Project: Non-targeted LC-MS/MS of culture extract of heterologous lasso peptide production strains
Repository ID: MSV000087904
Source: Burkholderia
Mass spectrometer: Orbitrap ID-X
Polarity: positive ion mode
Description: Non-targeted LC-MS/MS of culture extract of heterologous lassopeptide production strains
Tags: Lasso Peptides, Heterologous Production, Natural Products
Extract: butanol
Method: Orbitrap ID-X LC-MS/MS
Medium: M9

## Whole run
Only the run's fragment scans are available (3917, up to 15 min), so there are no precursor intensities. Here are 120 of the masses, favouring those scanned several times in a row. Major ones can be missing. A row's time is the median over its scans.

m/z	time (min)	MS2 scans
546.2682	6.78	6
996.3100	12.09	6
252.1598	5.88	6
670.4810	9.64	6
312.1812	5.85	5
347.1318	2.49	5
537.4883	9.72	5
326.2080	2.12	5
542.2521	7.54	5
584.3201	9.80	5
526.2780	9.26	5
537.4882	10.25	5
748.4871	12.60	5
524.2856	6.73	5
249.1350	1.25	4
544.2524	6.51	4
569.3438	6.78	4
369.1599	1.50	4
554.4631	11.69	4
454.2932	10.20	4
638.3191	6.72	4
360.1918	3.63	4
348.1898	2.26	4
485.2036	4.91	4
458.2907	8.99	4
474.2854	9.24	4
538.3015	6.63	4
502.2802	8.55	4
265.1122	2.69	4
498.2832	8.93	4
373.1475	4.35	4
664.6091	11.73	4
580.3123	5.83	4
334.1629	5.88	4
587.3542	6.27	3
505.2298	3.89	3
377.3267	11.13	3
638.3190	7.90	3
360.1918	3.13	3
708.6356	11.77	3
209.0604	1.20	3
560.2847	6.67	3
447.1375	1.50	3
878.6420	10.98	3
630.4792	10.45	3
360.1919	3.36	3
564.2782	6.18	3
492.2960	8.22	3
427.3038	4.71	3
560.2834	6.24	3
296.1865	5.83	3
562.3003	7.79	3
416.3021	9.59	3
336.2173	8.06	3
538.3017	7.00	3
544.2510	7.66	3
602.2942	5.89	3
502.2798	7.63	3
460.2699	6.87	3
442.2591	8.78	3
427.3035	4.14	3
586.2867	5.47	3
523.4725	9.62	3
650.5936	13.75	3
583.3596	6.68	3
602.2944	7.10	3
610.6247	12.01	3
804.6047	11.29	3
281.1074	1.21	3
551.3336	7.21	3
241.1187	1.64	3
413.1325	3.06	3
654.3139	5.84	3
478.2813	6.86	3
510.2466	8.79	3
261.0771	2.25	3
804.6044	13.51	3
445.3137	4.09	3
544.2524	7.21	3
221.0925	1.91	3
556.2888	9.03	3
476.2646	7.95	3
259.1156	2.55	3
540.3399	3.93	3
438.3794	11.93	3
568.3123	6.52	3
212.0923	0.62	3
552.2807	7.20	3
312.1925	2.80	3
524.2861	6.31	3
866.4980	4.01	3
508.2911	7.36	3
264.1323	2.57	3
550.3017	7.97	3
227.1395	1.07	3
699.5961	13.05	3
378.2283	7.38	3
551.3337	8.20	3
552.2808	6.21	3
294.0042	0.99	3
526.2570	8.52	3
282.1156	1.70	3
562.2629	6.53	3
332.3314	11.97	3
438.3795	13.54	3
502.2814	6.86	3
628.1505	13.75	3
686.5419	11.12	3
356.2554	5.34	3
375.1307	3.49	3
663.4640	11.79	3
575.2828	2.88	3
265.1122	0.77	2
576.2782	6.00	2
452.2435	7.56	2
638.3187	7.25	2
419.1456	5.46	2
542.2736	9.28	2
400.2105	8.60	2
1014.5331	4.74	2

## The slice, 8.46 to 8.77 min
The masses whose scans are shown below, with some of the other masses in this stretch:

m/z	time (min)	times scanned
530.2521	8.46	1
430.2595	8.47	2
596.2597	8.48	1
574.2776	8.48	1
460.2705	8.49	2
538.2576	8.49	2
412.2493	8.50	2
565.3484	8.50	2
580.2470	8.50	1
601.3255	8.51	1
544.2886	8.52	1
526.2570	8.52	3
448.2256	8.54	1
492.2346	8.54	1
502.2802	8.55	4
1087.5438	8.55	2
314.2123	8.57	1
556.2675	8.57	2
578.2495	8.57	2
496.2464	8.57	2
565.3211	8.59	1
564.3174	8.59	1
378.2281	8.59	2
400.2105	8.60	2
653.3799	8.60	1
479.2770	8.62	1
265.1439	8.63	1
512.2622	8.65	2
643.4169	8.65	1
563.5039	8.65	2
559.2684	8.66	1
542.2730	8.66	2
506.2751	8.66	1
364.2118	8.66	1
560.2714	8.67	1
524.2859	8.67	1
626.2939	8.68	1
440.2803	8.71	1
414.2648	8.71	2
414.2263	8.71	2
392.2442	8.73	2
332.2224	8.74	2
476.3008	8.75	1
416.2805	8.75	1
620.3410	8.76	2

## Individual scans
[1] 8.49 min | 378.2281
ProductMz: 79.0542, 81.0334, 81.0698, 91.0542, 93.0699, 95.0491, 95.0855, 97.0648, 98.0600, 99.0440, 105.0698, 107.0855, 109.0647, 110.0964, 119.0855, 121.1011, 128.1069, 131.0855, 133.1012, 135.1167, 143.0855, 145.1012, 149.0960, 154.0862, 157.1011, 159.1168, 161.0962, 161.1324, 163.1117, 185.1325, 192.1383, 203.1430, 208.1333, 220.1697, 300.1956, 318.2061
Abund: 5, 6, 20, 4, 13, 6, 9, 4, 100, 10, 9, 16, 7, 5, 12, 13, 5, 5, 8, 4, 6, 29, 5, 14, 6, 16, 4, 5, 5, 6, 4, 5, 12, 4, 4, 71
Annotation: C21H32NO5+; most likely C21H31NO5 as [M+H]+. No structure assigned.
Candidates for C21H31NO5 [M+H]+, with the chance of each:
- CC(=O)OC(C)C=CC(=O)NC1CC(C)C(CC=C(C)C=CC=O)OC1C (in silico) 0.18
- none of these 0.82
Peaks:
- m/z 318.2061 C19H28NO3+ loss of C2H4O2
- m/z 300.1956 C19H26NO2+ loss of C2H6O3
- m/z 208.1333 C12H18NO2+
- m/z 203.1430 C14H19O+
- m/z 192.1383 C12H18NO+
- m/z 185.1325 C14H17+
- m/z 163.1117 C11H15O+
- m/z 161.1324 C12H17+
- m/z 161.0962 C11H13O+
- m/z 159.1168 C12H15+
- m/z 157.1011 C12H13+
- m/z 154.0862 C8H12NO2+
- m/z 149.0960 C10H13O+
- m/z 145.1012 C11H13+
- m/z 143.0855 C11H11+
- m/z 135.1167 C10H15+
- m/z 133.1012 C10H13+
- m/z 131.0855 C10H11+
- m/z 128.1069 C7H14NO+
- m/z 121.1011 C9H13+
- m/z 119.0855 C9H11+
- m/z 110.0964 C7H12N+
- m/z 109.0647 C7H9O+
- m/z 107.0855 C8H11+
- m/z 105.0698 C8H9+
- m/z 99.0440 C5H7O2+
- m/z 98.0600 C5H8NO+
- m/z 95.0855 C7H11+
- m/z 95.0491 C6H7O+
- m/z 93.0699 C7H9+
- m/z 81.0698 C6H9+
- m/z 81.0334 C5H5O+
- m/z 79.0542 C6H7+

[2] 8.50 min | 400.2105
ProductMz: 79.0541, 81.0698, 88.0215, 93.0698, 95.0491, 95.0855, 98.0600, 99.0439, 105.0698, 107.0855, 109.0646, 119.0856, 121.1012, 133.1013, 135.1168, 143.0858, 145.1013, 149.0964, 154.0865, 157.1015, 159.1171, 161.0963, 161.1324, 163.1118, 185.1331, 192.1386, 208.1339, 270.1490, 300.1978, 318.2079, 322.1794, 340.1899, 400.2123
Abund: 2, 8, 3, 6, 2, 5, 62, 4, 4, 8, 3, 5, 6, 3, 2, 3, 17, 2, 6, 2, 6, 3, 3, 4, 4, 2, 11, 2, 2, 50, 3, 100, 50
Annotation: Elutes with scan 1, and the two masses fit one molecule, C21H31NO5, as [M+H]+ there and [M+Na]+ here. So this ion is probably C21H31NNaO5+.
Peaks:
- m/z 400.2123 C21H31NNaO5+ (precursor)
- m/z 340.1899 C21H26NO3+
- m/z 208.1339 C12H18NO2+
- m/z 159.1171 C12H15+
- m/z 154.0865 C8H12NO2+
- m/z 145.1013 C11H13+
- m/z 121.1012 C9H13+
- m/z 119.0856 C9H11+
- m/z 107.0855 C8H11+
- m/z 105.0698 C8H9+
- m/z 99.0439 C5H7O2+
- m/z 98.0600 C5H8NO+
- m/z 95.0855 C7H11+
- m/z 93.0698 C7H9+
- m/z 81.0698 C6H9+

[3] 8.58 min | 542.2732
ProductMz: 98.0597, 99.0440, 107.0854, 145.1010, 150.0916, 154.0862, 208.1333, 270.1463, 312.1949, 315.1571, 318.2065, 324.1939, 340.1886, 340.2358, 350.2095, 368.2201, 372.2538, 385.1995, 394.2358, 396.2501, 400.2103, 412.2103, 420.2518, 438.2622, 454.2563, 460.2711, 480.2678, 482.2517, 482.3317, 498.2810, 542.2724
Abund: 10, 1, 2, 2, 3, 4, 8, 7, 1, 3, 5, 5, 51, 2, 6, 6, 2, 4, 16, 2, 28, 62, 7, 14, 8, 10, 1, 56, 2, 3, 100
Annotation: Tentatively Thailanstatin D, CC(=O)OC(C)C=CC(=O)NC1CC(C)C(CC=C(C)C=CC2CC3(CO3)CC(CC(=O)O)O2)OC1C or a related isomer (C28H41NO8, [M+Na]+).
Candidates for C28H41NO8 [M+Na]+, with the chance of each:
- Thailanstatin D, CC(=O)OC(C)C=CC(=O)NC1CC(C)C(CC=C(C)C=CC2CC3(CO3)CC(CC(=O)O)O2)OC1C 0.28
- Spliceostatin D, C=C1CC(CC(=O)O)OC(C=CC(C)=CCC2OC(C)C(NC(=O)C=CC(C)OC(C)=O)CC2C)C1O 0.07
- C=C1OC12CC(C)(O)OC(C=CC(C)=CCC1OC(C)C(NC(=O)C=CC(C)OC(C)=O)CC1C)C2O 0.05
- none of these 0.60
Peaks:
- m/z 542.2724 C28H41NNaO8+ (precursor)
- m/z 498.2810 C27H41NNaO6+ loss of CO2
- m/z 482.2517 C26H37NNaO6+ loss of C2H4O2
- m/z 460.2711 C26H38NO6+ loss of C2H3NaO2
- m/z 454.2563 C25H37NNaO5+ loss of C3H4O3
- m/z 368.2201 C21H31NNaO3+
- m/z 350.2095 C21H29NNaO2+
- m/z 340.1886 C19H27NNaO3+
- m/z 324.1939 C19H27NNaO2+
- m/z 318.2065 C19H28NO3+
- m/z 315.1571 C17H24NaO4+
- m/z 270.1463 C15H21NNaO2+
- m/z 208.1333 C12H18NO2+
- m/z 154.0862 C8H12NO2+
- m/z 150.0916 C9H12NO+
- m/z 98.0597 C5H8NO+

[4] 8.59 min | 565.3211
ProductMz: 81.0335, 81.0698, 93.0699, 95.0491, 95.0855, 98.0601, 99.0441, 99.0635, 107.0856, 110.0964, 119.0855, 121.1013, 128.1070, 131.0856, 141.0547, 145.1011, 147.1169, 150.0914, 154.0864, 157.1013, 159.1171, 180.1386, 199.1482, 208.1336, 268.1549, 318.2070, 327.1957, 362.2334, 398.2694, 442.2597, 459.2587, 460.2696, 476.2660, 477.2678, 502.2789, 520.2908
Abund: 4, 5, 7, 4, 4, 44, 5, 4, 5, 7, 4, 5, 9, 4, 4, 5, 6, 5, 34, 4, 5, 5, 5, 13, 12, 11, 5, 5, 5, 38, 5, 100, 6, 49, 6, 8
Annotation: C30H46NO9+; most likely C30H45NO9 as [M+H]+. No structure assigned. The selected precursor is its M+1 isotope peak.

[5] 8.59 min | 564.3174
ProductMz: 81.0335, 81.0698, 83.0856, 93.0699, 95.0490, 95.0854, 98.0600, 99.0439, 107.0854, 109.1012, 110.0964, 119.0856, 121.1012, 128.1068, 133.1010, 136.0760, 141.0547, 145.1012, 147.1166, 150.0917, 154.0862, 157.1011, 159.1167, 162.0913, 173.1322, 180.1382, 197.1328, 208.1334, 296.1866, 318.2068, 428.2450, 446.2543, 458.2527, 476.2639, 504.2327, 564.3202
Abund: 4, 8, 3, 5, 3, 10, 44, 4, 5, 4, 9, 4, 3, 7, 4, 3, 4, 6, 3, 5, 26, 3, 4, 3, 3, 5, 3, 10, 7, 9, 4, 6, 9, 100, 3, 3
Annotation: C30H46NO9+; most likely C30H45NO9 as [M+H]+. No structure assigned.
Candidates for C30H45NO9 [M+H]+, with the chance of each:
- CC(C=CC1OC(CC(=O)O)CC2(CO2)C1O)=CCC1OC(C)C(NC(=O)C=CC(C)OC(=O)C(C)C)CC1C (in silico) 0.14
- none of these 0.86
Peaks:
- m/z 564.3202 C30H46NO9+ (precursor)
- m/z 476.2639 C26H38NO7+ loss of C4H8O2
- m/z 458.2527 C26H36NO6+
- m/z 446.2543 C25H36NO6+
- m/z 318.2068 C19H28NO3+
- m/z 296.1866 C16H26NO4+
- m/z 208.1334 C12H18NO2+
- m/z 180.1382 C11H18NO+
- m/z 159.1167 C12H15+
- m/z 154.0862 C8H12NO2+
- m/z 150.0917 C9H12NO+
- m/z 145.1012 C11H13+
- m/z 133.1010 C10H13+
- m/z 128.1068 C7H14NO+
- m/z 119.0856 C9H11+
- m/z 110.0964 C7H12N+
- m/z 107.0854 C8H11+
- m/z 99.0439 C5H7O2+
- m/z 98.0600 C5H8NO+
- m/z 95.0854 C7H11+
- m/z 93.0699 C7H9+
- m/z 81.0698 C6H9+
- m/z 81.0335 C5H5O+

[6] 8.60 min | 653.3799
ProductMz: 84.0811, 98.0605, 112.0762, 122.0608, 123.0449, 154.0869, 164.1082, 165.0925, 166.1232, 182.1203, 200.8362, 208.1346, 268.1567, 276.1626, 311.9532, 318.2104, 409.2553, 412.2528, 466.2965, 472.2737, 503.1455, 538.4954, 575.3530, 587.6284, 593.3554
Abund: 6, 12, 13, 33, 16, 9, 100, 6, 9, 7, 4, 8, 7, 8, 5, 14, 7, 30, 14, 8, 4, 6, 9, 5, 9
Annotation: Small ions: 166.1232 C10H16NO+, 154.0869 C8H12NO2+, 112.0762 C6H10NO+, 98.0605 C5H8NO+, 84.0811 C5H10N+.

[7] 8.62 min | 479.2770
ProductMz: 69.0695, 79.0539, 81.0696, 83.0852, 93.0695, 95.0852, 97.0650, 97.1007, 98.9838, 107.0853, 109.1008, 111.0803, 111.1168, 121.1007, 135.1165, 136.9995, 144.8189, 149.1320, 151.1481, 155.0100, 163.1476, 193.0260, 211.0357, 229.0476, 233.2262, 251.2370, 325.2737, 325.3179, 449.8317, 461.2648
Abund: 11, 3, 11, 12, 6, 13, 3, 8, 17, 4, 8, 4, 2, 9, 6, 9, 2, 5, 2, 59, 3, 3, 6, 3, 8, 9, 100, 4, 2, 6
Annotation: Ion formula C23H44O8P+; adduct and structure open. Class: Glycerophospholipids.
Peaks:
- m/z 461.2648 C23H42O7P+ loss of H2O
- m/z 325.2737 C20H37O3+
- m/z 251.2370 C17H31O+
- m/z 233.2262 C17H29+
- m/z 211.0357 C6H12O6P+
- m/z 155.0100 C3H8O5P+
- m/z 149.1320 C11H17+
- m/z 136.9995 C3H6O4P+
- m/z 135.1165 C10H15+
- m/z 121.1007 C9H13+
- m/z 111.0803 C7H11O+
- m/z 109.1008 C8H13+
- m/z 107.0853 C8H11+
- m/z 98.9838 H4O4P+
- m/z 97.1007 C7H13+
- m/z 95.0852 C7H11+
- m/z 93.0695 C7H9+
- m/z 83.0852 C6H11+
- m/z 81.0696 C6H9+
- m/z 69.0695 C5H9+

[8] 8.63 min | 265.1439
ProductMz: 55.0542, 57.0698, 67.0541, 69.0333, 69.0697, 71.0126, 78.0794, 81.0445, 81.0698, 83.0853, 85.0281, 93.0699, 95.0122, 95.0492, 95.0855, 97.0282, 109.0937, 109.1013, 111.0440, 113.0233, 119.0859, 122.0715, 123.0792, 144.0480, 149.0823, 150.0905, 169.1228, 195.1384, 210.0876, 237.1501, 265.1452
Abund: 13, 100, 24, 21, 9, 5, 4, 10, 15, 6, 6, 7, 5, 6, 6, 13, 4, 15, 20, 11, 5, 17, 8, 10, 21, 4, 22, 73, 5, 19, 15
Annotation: Ion formula C15H21O4+; adduct and structure open.
Peaks:
- m/z 265.1452 C15H21O4+ (precursor)
- m/z 195.1384 C12H19O2+ loss of C3H2O2
- m/z 169.1228 C10H17O2+ loss of C5H4O2
- m/z 119.0859 C9H11+
- m/z 113.0233 C5H5O3+
- m/z 111.0440 C6H7O2+
- m/z 109.1013 C8H13+
- m/z 97.0282 C5H5O2+
- m/z 95.0855 C7H11+
- m/z 95.0492 C6H7O+
- m/z 95.0122 C5H3O2+
- m/z 93.0699 C7H9+
- m/z 85.0281 C4H5O2+
- m/z 83.0853 C6H11+
- m/z 81.0698 C6H9+
- m/z 71.0126 C3H3O2+
- m/z 69.0697 C5H9+
- m/z 69.0333 C4H5O+
- m/z 67.0541 C5H7+
- m/z 57.0698 C4H9+
- m/z 55.0542 C4H7+

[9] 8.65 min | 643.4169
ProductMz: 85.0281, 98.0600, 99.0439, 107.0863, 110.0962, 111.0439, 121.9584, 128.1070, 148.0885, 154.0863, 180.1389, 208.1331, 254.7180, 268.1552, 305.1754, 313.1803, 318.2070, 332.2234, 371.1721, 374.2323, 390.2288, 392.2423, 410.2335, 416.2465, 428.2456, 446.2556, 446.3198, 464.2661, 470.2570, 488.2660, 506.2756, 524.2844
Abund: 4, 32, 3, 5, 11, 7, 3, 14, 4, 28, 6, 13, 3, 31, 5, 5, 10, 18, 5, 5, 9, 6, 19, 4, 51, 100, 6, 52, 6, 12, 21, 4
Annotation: Small ions: 154.0863 C8H12NO2+, 128.1070 C7H14NO+, 111.0439 C6H7O2+, 110.0962 C7H12N+, 98.0600 C5H8NO+.

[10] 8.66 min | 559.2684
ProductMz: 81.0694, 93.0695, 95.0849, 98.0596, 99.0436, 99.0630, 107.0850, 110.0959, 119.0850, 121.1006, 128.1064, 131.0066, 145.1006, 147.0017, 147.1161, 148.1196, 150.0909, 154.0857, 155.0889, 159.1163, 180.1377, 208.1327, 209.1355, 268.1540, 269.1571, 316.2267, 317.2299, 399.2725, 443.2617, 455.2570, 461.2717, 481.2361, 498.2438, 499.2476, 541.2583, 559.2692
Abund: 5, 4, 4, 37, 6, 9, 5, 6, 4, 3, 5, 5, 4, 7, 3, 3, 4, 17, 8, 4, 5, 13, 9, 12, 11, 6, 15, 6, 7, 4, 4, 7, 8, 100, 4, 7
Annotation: Losses from the precursor: C2H4O2 to 499.2476. Small ions: 110.0959 C7H12N+, 107.0850 C8H11+.

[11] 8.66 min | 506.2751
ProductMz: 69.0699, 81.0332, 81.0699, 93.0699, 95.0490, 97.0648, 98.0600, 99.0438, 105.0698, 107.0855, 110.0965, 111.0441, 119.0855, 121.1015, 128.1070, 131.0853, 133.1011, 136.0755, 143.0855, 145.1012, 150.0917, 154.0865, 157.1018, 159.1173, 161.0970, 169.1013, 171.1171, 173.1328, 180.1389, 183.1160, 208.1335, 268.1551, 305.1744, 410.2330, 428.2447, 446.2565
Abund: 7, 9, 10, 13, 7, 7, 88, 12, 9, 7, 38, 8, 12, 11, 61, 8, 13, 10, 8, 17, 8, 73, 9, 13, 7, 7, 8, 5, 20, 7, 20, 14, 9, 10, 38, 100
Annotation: Ion formula C27H40NO8+; adduct and structure open.
Peaks:
- m/z 428.2447 C25H34NO5+ loss of C2H6O3
- m/z 410.2330 C25H32NO4+
- m/z 305.1744 C18H25O4+
- m/z 268.1551 C14H22NO4+
- m/z 208.1335 C12H18NO2+
- m/z 183.1160 C14H15+
- m/z 180.1389 C11H18NO+
- m/z 173.1328 C13H17+
- m/z 171.1171 C13H15+
- m/z 169.1013 C13H13+
- m/z 161.0970 C11H13O+
- m/z 159.1173 C12H15+
- m/z 157.1018 C12H13+
- m/z 154.0865 C8H12NO2+
- m/z 150.0917 C9H12NO+
- m/z 145.1012 C11H13+
- m/z 143.0855 C11H11+
- m/z 136.0755 C8H10NO+
- m/z 133.1011 C10H13+
- m/z 131.0853 C10H11+
- m/z 128.1070 C7H14NO+
- m/z 121.1015 C9H13+
- m/z 119.0855 C9H11+
- m/z 111.0441 C6H7O2+
- m/z 110.0965 C7H12N+
- m/z 107.0855 C8H11+
- m/z 105.0698 C8H9+
- m/z 99.0438 C5H7O2+
- m/z 98.0600 C5H8NO+
- m/z 97.0648 C6H9O+
- m/z 95.0490 C6H7O+
- m/z 93.0699 C7H9+
- m/z 81.0699 C6H9+
- m/z 81.0332 C5H5O+
- m/z 69.0699 C5H9+

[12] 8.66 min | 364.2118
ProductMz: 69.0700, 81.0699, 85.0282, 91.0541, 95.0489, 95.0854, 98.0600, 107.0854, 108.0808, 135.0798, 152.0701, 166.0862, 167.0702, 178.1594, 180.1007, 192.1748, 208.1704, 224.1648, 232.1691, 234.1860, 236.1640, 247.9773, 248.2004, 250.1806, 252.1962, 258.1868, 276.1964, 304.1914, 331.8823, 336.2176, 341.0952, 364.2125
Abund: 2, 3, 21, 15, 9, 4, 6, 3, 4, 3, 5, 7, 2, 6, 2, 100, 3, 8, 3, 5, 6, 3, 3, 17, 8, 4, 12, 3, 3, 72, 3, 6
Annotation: C20H30NO5+; most likely C20H29NO5 as [M+H]+. No structure assigned.
Peaks:
- m/z 364.2125 C20H30NO5+ (precursor)
- m/z 336.2176 C19H30NO4+ loss of CO
- m/z 276.1964 C17H26NO2+ loss of C3H4O3
- m/z 252.1962 C15H26NO2+
- m/z 250.1806 C15H24NO2+
- m/z 236.1640 C14H22NO2+
- m/z 234.1860 C15H24NO+
- m/z 224.1648 C13H22NO2+
- m/z 192.1748 C13H22N+
- m/z 178.1594 C12H20N+
- m/z 166.0862 C9H12NO2+
- m/z 152.0701 C8H10NO2+
- m/z 98.0600 C5H8NO+
- m/z 95.0489 C6H7O+
- m/z 91.0541 C7H7+
- m/z 85.0282 C4H5O2+

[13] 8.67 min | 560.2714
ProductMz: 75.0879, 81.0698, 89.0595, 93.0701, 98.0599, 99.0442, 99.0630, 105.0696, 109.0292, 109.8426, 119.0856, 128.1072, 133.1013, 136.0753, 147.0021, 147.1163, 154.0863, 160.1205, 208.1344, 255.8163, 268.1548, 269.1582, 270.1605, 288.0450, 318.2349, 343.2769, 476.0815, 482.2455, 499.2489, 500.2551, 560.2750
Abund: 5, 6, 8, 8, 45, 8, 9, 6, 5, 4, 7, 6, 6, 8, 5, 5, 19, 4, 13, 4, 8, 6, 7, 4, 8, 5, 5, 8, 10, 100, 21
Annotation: Small ions: 154.0863 C8H12NO2+, 147.1163 C11H15+, 133.1013 C10H13+, 128.1072 C7H14NO+, 119.0856 C9H11+, 105.0696 C8H9+, 99.0442 C5H7O2+, 98.0599 C5H8NO+, 93.0701 C7H9+, 89.0595 C4H9O2+, 81.0698 C6H9+.

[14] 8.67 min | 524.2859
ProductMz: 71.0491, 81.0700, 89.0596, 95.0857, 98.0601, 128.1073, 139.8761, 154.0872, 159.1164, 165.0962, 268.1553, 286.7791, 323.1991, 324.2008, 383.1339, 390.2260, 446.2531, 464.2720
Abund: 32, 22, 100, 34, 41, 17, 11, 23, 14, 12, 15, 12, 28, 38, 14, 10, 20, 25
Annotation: Tentative composition C27H42NO9+. Another ion of the same compound would help confirm this.
Peaks:
- m/z 446.2531 C25H36NO6+ loss of C2H6O3
- m/z 390.2260 C22H32NO5+
- m/z 383.1339 C18H23O9+
- m/z 324.2008 C14H30NO7+
- m/z 268.1553 C14H22NO4+
- m/z 159.1164 C12H15+
- m/z 128.1073 C7H14NO+
- m/z 98.0601 C5H8NO+
- m/z 95.0857 C7H11+
- m/z 89.0596 C4H9O2+
- m/z 81.0700 C6H9+
- m/z 71.0491 C4H7O+

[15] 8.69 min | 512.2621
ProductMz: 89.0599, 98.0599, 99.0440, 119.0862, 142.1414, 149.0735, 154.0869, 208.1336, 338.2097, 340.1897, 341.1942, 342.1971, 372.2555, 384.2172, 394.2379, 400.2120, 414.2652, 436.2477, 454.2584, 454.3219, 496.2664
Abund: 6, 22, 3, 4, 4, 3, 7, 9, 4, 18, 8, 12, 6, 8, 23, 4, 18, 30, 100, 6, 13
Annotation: C27H39NNaO7+; most likely C27H39NO7 as [M+Na]+. No structure assigned. This scan alone may not settle the call.
Candidates for C27H39NO7 [M+Na]+, with the chance of each:
- C=C1CC2(CO2)C(O)C(C=CC(C)=CCC2OC(C)C(NC(=O)C=CC(C)OC(C)=O)CC2C)O1 0.31
- CC(=O)OC(C)C=CC(=O)NC1CCC(CC=C(C)C=CC2OC3(CC3)CC3(CO3)C2O)OC1C 0.06
- none of these 0.63
Peaks:
- m/z 454.2584 C27H36NO5+
- m/z 414.2652 C25H36NO4+ loss of C2H3NaO3
- m/z 394.2379 C25H32NO3+
- m/z 384.2172 C23H30NO4+
- m/z 342.1971 C25H26O+•
- m/z 338.2097 C20H29NNaO2+
- m/z 208.1336 C12H18NO2+
- m/z 154.0869 C8H12NO2+
- m/z 98.0599 C5H8NO+

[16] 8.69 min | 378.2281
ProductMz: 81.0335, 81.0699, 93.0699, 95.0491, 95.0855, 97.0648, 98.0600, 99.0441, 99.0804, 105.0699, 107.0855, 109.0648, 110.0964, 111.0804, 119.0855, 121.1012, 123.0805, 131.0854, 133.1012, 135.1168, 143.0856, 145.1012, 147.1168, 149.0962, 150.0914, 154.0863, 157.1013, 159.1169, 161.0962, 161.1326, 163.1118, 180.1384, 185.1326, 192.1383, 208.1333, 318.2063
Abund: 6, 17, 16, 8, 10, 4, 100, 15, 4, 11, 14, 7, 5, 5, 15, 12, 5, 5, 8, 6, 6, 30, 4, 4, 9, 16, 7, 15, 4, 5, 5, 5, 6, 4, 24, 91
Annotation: C21H32NO5+; most likely C21H31NO5 as [M+H]+. No structure assigned.
Candidates for C21H31NO5 [M+H]+, with the chance of each:
- CC(=O)OC(C)C=CC(=O)NC1CC(C)C(CC=C(C)C=CC=O)OC1C (in silico) 0.18
- none of these 0.82
Peaks:
- m/z 318.2063 C19H28NO3+ loss of C2H4O2
- m/z 208.1333 C12H18NO2+
- m/z 192.1383 C12H18NO+
- m/z 185.1326 C14H17+
- m/z 180.1384 C11H18NO+
- m/z 163.1118 C11H15O+
- m/z 161.1326 C12H17+
- m/z 161.0962 C11H13O+
- m/z 159.1169 C12H15+
- m/z 157.1013 C12H13+
- m/z 154.0863 C8H12NO2+
- m/z 150.0914 C9H12NO+
- m/z 149.0962 C10H13O+
- m/z 147.1168 C11H15+
- m/z 145.1012 C11H13+
- m/z 143.0856 C11H11+
- m/z 135.1168 C10H15+
- m/z 133.1012 C10H13+
- m/z 131.0854 C10H11+
- m/z 123.0805 C8H11O+
- m/z 121.1012 C9H13+
- m/z 119.0855 C9H11+
- m/z 111.0804 C7H11O+
- m/z 110.0964 C7H12N+
- m/z 109.0648 C7H9O+
- m/z 107.0855 C8H11+
- m/z 105.0699 C8H9+
- m/z 99.0804 C6H11O+
- m/z 99.0441 C5H7O2+
- m/z 98.0600 C5H8NO+
- m/z 97.0648 C6H9O+
- m/z 95.0855 C7H11+
- m/z 95.0491 C6H7O+
- m/z 93.0699 C7H9+
- m/z 81.0699 C6H9+
- m/z 81.0335 C5H5O+

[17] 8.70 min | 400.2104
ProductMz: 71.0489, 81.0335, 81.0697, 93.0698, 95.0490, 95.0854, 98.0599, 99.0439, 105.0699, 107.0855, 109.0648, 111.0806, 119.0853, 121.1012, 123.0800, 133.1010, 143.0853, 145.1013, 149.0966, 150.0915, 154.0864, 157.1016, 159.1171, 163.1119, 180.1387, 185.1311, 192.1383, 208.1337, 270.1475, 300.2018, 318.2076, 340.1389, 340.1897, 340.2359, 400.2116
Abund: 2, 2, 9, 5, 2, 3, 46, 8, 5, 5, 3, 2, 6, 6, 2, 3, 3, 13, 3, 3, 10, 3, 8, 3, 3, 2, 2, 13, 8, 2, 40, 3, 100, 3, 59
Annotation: This mass peaks at the same time as that of scan 1, and the two masses fit one molecule, C21H31NO5, as [M+H]+ there and [M+Na]+ here. So this ion is probably C21H31NNaO5+.
Peaks:
- m/z 400.2116 C21H31NNaO5+ (precursor)
- m/z 318.2076 C19H28NO3+ loss of C2H3NaO2
- m/z 208.1337 C12H18NO2+
- m/z 159.1171 C12H15+
- m/z 154.0864 C8H12NO2+
- m/z 145.1013 C11H13+
- m/z 121.1012 C9H13+
- m/z 119.0853 C9H11+
- m/z 107.0855 C8H11+
- m/z 105.0699 C8H9+
- m/z 99.0439 C5H7O2+
- m/z 98.0599 C5H8NO+
- m/z 93.0698 C7H9+
- m/z 81.0697 C6H9+

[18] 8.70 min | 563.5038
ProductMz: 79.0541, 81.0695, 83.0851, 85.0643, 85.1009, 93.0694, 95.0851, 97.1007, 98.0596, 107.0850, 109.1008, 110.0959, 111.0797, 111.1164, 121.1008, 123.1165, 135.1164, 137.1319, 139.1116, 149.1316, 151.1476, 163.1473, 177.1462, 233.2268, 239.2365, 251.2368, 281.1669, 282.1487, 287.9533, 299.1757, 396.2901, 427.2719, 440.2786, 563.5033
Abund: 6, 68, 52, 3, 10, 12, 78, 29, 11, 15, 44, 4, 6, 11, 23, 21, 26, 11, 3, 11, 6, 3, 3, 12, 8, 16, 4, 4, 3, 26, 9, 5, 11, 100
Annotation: C36H67O4+; most likely C36H68O5 as [M+H-H2O]+. No structure assigned. Class: Glycerolipids.
Peaks:
- m/z 563.5033 C36H67O4+ (precursor)
- m/z 251.2368 C17H31O+
- m/z 239.2365 C16H31O+
- m/z 233.2268 C17H29+
- m/z 163.1473 C12H19+
- m/z 151.1476 C11H19+
- m/z 149.1316 C11H17+
- m/z 137.1319 C10H17+
- m/z 135.1164 C10H15+
- m/z 123.1165 C9H15+
- m/z 121.1008 C9H13+
- m/z 111.1164 C8H15+
- m/z 111.0797 C7H11O+
- m/z 109.1008 C8H13+
- m/z 107.0850 C8H11+
- m/z 97.1007 C7H13+
- m/z 95.0851 C7H11+
- m/z 93.0694 C7H9+
- m/z 85.1009 C6H13+
- m/z 85.0643 C5H9O+
- m/z 83.0851 C6H11+
- m/z 81.0695 C6H9+
- m/z 79.0541 C6H7+

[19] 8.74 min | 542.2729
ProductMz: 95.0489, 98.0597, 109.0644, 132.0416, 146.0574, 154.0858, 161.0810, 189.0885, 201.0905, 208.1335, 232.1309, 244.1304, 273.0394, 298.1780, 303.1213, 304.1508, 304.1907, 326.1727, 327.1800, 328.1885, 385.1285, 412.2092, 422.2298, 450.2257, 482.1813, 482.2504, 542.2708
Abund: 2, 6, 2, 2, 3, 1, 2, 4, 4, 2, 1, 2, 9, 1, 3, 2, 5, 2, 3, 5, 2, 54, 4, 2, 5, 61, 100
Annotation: C28H41NNaO8+; most likely C28H41NO8 as [M+Na]+. No structure assigned.
Peaks:
- m/z 542.2708 C28H41NNaO8+ (precursor)
- m/z 482.2504 C26H37NNaO6+ loss of C2H4O2
- m/z 422.2298 C24H33NNaO4+
- m/z 412.2092 C22H31NNaO5+
- m/z 328.1885 C18H27NNaO3+
- m/z 327.1800 C17H27O6+
- m/z 304.1907 C18H26NO3+
- m/z 273.0394 C14H9O6+
- m/z 201.0905 C13H13O2+
- m/z 189.0885 C10H14NaO2+
- m/z 146.0574 C7H9NNaO+
- m/z 132.0416 C6H7NNaO+
- m/z 98.0597 C5H8NO+

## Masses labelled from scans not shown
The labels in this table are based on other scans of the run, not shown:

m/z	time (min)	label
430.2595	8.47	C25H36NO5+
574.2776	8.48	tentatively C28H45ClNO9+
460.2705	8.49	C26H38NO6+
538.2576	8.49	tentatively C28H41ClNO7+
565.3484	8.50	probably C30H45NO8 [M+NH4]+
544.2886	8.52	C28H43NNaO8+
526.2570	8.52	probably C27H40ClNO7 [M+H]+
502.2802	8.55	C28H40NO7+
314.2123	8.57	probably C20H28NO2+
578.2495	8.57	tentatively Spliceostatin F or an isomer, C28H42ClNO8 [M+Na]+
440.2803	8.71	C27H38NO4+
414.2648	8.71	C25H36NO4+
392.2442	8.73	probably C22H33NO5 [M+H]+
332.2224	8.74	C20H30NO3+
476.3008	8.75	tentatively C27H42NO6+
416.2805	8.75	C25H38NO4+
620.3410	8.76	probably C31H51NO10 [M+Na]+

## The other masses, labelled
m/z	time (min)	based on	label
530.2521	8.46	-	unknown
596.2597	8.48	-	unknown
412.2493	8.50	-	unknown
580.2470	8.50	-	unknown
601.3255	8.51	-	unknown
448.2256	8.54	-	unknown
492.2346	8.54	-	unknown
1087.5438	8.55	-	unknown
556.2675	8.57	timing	probably [M+H]+ of the molecule that gives 578.2495 (tentatively Spliceostatin F or an isomer)
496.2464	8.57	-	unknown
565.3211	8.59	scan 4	perhaps an isotope peak of C30H46NO9+
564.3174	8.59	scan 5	probably C30H45NO9 [M+H]+
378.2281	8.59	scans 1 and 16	probably C21H31NO5 [M+H]+
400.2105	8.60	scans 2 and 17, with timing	probably [M+Na]+ of the molecule that gives 378.2281 (C21H31NO5)
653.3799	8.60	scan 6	unknown
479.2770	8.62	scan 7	C23H44O8P+
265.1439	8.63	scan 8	C15H21O4+
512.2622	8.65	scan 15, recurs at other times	probably C27H39NO7 [M+Na]+ (perhaps background, or a peak's tail)
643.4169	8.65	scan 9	unknown
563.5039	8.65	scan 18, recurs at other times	probably C36H68O5 [M+H-H2O]+ (perhaps background, or a peak's tail)
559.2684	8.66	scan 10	unknown
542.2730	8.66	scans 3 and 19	tentatively Thailanstatin D or an isomer, C28H41NO8 [M+Na]+
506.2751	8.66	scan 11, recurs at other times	C27H40NO8+ (perhaps background, or a peak's tail)
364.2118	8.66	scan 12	probably C20H29NO5 [M+H]+
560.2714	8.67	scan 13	unknown
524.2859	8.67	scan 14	tentatively C27H42NO9+
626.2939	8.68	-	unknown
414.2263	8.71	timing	probably [M+Na]+ of the molecule that gives 392.2442 (C22H33NO5)

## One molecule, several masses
- At 8.57 min, 2 masses probably come from one molecule, tentatively Spliceostatin F or an isomer (C28H42ClNO8): 578.2495 [M+Na]+ and 556.2675 [M+H]+.
- At 8.59 min, 2 masses probably come from one molecule, C21H31NO5: 378.2281 [M+H]+ and 400.2105 [M+Na]+.
- At 8.73 min, 2 masses probably come from one molecule, C22H33NO5: 392.2442 [M+H]+ and 414.2263 [M+Na]+.